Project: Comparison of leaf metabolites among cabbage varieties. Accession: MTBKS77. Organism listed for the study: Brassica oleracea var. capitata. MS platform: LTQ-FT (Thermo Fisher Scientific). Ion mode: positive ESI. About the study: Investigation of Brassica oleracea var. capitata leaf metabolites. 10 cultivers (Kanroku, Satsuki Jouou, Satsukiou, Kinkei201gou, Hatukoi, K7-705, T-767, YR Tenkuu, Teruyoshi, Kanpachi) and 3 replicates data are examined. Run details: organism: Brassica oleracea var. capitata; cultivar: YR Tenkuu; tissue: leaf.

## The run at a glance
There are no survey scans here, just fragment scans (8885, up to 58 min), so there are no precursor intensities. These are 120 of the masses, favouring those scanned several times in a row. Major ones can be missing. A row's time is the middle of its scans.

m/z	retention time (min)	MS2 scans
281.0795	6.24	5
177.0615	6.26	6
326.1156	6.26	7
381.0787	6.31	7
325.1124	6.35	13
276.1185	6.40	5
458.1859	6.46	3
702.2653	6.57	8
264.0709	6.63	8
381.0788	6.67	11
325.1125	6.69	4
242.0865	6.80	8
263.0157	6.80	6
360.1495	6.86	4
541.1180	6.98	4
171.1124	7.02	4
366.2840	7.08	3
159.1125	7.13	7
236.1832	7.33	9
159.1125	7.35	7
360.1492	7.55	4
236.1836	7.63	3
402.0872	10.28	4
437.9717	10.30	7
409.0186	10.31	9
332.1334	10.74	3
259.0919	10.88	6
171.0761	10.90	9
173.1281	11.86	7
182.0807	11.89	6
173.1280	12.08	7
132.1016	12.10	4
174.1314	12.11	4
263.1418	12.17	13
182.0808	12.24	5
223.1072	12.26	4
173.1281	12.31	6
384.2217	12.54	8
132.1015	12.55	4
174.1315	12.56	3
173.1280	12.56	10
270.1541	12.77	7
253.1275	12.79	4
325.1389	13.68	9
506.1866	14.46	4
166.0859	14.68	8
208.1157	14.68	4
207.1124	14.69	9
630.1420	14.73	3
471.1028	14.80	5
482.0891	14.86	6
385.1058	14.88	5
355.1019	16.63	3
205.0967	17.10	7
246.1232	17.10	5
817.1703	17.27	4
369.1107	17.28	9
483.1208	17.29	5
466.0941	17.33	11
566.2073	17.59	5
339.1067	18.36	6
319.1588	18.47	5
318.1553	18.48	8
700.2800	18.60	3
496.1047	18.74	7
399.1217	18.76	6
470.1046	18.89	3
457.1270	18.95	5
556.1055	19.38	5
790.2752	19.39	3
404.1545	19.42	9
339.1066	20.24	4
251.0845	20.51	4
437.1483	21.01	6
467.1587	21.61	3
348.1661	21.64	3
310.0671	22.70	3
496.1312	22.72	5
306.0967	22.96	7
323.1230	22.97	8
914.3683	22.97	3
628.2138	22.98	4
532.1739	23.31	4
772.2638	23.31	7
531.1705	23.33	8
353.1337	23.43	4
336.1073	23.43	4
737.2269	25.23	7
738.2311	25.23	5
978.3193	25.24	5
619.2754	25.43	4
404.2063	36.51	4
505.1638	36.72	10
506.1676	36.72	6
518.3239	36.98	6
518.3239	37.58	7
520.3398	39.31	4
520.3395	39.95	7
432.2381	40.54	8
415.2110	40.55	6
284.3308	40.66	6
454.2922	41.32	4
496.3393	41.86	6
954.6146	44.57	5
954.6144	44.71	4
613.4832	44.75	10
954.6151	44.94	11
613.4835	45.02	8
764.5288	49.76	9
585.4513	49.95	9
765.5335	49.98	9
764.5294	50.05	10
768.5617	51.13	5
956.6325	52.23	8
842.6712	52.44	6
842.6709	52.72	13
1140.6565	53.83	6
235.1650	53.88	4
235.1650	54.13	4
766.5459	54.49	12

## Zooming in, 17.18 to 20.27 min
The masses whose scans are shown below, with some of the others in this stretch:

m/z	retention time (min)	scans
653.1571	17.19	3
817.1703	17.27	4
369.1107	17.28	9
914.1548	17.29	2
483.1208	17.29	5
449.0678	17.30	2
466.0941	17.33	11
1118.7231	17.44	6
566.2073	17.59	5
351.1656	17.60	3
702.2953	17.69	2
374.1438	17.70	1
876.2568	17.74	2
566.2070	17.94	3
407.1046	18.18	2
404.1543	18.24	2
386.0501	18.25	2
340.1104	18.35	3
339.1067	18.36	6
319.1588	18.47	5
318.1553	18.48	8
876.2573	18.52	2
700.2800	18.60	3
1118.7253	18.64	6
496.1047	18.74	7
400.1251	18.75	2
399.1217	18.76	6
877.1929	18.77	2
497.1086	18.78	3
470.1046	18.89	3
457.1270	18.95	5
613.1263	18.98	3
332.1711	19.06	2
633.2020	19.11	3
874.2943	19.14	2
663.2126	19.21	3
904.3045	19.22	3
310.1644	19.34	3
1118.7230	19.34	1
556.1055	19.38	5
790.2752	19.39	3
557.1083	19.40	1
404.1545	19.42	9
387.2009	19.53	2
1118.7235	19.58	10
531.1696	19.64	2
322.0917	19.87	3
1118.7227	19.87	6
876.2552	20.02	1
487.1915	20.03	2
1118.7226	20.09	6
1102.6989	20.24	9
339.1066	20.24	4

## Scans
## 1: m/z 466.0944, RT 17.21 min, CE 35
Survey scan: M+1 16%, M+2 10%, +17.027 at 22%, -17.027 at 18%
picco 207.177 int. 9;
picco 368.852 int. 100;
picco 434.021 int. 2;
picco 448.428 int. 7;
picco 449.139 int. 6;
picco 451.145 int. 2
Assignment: Likely inorganic or metal-containing ion. A better scan would help confirm this. Confidence 0.78.

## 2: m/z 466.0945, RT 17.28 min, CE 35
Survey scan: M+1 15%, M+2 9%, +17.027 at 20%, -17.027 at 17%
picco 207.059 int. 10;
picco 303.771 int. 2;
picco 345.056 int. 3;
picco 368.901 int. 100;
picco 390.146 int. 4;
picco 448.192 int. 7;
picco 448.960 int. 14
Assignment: Likely inorganic or metal-containing ion. A better scan would help confirm this. Confidence 0.78.

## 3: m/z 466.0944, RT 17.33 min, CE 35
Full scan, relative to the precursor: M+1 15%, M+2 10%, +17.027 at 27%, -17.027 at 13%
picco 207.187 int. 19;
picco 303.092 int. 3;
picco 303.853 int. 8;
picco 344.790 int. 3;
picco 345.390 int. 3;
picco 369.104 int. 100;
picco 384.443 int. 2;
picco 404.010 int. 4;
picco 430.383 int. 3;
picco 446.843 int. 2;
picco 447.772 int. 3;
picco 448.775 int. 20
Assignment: Likely inorganic or metal-containing ion. A better scan would help confirm this. Confidence 0.76.

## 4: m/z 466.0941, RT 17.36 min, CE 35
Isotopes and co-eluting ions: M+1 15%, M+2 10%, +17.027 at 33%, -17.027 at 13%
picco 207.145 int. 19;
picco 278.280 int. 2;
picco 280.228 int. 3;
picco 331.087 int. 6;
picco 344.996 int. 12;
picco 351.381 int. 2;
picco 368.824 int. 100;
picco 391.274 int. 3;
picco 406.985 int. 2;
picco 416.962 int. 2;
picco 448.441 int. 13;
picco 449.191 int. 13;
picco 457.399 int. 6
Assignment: Likely inorganic or metal-containing ion. A better scan would help confirm this. Confidence 0.77.

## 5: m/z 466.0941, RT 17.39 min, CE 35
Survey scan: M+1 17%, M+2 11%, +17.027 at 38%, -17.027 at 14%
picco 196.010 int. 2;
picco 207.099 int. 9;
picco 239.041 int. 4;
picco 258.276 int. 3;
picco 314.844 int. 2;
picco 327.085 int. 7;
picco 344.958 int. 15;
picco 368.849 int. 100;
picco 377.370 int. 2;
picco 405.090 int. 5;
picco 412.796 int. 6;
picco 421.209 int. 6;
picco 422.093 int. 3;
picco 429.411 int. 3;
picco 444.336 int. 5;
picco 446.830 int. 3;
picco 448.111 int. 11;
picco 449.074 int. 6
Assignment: Likely inorganic or metal-containing ion. A better scan would help confirm this. Confidence 0.76.

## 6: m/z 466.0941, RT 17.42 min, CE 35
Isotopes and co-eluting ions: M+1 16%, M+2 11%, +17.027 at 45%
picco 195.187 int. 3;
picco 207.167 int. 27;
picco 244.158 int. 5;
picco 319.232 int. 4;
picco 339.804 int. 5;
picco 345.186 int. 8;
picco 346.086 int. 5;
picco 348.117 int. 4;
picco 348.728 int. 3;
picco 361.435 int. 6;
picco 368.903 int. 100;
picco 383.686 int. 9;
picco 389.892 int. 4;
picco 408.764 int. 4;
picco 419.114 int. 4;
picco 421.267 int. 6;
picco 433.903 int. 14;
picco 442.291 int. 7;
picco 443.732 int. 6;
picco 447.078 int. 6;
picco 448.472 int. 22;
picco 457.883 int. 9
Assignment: Likely inorganic or metal-containing ion. A better scan would help confirm this. Confidence 0.76.

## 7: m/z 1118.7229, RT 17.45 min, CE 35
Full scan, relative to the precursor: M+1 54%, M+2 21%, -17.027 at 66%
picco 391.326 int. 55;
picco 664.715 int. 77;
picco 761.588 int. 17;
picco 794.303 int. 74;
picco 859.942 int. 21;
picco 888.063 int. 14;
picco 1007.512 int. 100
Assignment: Best ion formula, uncertain: C60H96N9O11+. Another ion of the same compound would help confirm this. Much of the strong signal is not assigned to this ion.

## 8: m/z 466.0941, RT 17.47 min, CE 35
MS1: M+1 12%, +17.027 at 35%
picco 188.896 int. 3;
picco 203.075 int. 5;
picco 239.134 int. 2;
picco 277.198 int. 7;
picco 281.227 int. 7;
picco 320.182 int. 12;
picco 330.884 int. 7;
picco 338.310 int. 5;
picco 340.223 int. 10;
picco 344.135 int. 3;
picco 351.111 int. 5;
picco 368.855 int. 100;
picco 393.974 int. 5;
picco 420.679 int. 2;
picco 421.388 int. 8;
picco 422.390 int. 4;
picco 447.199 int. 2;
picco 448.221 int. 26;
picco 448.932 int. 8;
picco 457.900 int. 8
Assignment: Likely inorganic or metal-containing ion. A better scan would help confirm this. Confidence 0.78.

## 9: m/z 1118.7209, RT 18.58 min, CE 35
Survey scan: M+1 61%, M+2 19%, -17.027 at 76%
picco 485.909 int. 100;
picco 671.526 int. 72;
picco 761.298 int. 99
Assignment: Best ion formula, uncertain: C60H96N9O11+. Another ion of the same compound would help confirm this. Much of the strong signal is not assigned to this ion.

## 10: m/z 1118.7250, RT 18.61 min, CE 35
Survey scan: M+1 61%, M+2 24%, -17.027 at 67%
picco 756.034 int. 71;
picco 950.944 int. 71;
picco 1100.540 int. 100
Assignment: Best ion formula, uncertain: C60H96N9O11+. Another ion of the same compound would help confirm this. Much of the strong signal is not assigned to this ion.

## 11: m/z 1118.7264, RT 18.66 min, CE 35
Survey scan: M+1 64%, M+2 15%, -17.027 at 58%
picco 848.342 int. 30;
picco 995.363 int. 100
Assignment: Best ion formula, uncertain: C60H96N9O11+. Another ion of the same compound would help confirm this. Much of the strong signal is not assigned to this ion.

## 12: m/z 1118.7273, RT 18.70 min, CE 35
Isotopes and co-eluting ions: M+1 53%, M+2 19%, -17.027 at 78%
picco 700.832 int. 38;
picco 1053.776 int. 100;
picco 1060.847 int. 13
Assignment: Best ion formula, uncertain: C60H96N9O11+. Another ion of the same compound would help confirm this. Much of the strong signal is not assigned to this ion.

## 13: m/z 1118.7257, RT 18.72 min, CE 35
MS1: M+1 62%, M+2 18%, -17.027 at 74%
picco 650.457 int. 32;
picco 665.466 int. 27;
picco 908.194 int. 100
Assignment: The ion is C60H96N9O11+. Another ion of the same compound would help confirm this. Much of the strong signal is not assigned to this ion.

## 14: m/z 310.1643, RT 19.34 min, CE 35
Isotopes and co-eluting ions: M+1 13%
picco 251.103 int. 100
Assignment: Best ion formula, uncertain: C16H24NO5+. A better scan would help confirm this. Much of the strong signal is not assigned to this ion.

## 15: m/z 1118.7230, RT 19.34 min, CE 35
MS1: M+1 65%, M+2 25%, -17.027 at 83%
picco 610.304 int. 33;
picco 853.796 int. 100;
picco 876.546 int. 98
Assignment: Best ion formula, uncertain: C60H96N9O11+. Another ion of the same compound would help confirm this. Much of the strong signal is not assigned to this ion.

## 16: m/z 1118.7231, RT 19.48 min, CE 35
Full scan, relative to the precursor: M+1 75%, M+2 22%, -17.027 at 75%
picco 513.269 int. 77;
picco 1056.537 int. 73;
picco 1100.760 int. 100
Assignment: Best ion formula, uncertain: C60H96N9O11+. Another ion of the same compound would help confirm this. Much of the strong signal is not assigned to this ion.

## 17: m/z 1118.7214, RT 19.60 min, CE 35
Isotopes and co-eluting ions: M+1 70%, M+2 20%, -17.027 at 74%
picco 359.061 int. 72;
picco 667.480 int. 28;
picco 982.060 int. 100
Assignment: Best ion formula, uncertain: C60H96N9O11+. Another ion of the same compound would help confirm this. Confidence 0.73.

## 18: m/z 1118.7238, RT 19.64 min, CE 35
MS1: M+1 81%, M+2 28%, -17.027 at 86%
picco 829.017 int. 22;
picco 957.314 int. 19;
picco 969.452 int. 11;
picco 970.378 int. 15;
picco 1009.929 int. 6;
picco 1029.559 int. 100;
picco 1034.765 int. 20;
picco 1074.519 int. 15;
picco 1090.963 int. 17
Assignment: Best ion formula, uncertain: C60H96N9O11+. Another ion of the same compound would help confirm this. Much of the strong signal is not assigned to this ion.

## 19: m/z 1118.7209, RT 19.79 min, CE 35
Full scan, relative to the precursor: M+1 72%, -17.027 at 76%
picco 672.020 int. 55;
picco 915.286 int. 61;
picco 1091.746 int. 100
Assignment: Best ion formula, uncertain: C60H96N9O11+. Another ion of the same compound would help confirm this. Much of the strong signal is not assigned to this ion.

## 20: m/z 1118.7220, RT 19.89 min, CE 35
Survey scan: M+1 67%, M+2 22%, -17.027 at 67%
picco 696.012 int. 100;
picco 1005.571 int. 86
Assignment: Best ion formula, uncertain: C60H96N9O11+. Another ion of the same compound would help confirm this. Much of the strong signal is not assigned to this ion.

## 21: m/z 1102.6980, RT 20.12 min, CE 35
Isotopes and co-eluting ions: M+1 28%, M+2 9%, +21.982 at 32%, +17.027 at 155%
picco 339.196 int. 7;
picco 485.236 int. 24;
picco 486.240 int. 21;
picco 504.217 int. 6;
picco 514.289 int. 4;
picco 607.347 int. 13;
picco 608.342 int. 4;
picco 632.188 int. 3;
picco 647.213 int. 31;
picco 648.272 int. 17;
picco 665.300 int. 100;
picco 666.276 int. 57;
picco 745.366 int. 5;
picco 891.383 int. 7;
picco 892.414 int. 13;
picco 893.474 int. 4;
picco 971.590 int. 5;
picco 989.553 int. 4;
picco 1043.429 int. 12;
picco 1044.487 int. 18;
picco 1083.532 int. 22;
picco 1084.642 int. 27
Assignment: Tentatively Aureobasidin A, CCC(C)C1NC(=O)C2CCCN2C(=O)C(Cc2ccccc2)N(C)C(=O)C(Cc2ccccc2)NC(=O)C(C(C)C)N(C)C(=O)C(C(C)CC)OC(=O)C(C(C)(C)O)N(C)C(=O)C(CC(C)C)NC(=O)C(C(C)C)N(C)C1=O or a related isomer (C60H92N8O11, [M+H]+). The selected precursor is its M+1 isotope peak. Confidence 0.52.

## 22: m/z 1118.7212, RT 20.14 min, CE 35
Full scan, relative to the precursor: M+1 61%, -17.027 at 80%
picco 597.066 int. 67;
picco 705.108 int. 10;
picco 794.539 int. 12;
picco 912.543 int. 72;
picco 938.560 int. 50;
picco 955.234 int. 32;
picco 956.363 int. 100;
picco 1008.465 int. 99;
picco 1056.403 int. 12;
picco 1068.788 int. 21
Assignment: Best ion formula, uncertain: C60H96N9O11+. Another ion of the same compound would help confirm this. Much of the strong signal is not assigned to this ion.

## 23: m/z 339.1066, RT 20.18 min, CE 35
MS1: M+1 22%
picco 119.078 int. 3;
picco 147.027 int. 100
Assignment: Likely siloxane background ion. A better scan would help confirm this. Confidence 0.93.

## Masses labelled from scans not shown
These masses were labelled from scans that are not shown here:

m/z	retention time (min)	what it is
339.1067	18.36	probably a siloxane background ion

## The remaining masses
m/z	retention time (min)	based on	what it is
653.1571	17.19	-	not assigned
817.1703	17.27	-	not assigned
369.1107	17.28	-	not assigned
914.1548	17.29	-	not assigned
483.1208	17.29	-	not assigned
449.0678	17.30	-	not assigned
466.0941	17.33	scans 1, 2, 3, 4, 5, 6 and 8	probably an inorganic or metal-containing ion
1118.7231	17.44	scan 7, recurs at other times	tentatively C60H96N9O11+ (the spectrum may be mixed) (perhaps background, or a peak's tail)
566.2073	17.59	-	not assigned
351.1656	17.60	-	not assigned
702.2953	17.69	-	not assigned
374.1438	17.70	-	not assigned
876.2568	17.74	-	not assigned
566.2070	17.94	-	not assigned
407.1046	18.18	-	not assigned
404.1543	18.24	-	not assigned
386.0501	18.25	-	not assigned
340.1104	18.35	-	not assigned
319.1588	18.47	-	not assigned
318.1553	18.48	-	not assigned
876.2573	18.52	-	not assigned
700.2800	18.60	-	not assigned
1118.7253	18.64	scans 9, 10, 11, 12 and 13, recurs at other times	tentatively C60H96N9O11+ (the spectrum may be mixed) (perhaps background, or a peak's tail)
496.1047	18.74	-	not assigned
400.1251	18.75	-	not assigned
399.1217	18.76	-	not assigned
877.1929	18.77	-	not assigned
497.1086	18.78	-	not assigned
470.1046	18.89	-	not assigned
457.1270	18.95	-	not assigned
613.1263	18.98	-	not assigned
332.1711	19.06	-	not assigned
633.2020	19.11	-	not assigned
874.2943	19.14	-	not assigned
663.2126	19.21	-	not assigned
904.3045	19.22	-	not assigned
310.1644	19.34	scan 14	tentatively C16H24NO5+ (the spectrum may be mixed)
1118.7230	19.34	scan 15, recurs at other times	tentatively C60H96N9O11+ (the spectrum may be mixed) (perhaps background, or a peak's tail)
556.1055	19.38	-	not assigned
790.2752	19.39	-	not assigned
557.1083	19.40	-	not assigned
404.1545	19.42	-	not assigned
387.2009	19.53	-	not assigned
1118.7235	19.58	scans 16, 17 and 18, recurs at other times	tentatively C60H96N9O11+ (the spectrum may be mixed) (perhaps background, or a peak's tail)
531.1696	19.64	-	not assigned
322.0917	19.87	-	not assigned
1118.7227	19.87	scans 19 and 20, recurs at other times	tentatively C60H96N9O11+ (the spectrum may be mixed) (perhaps background, or a peak's tail)
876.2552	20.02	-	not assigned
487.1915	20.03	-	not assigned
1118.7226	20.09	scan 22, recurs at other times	tentatively C60H96N9O11+ (the spectrum may be mixed) (perhaps background, or a peak's tail)
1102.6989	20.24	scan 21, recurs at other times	perhaps an isotope peak of C60H93N8O11+ (perhaps background, or a peak's tail)
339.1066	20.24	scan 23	probably a siloxane background ion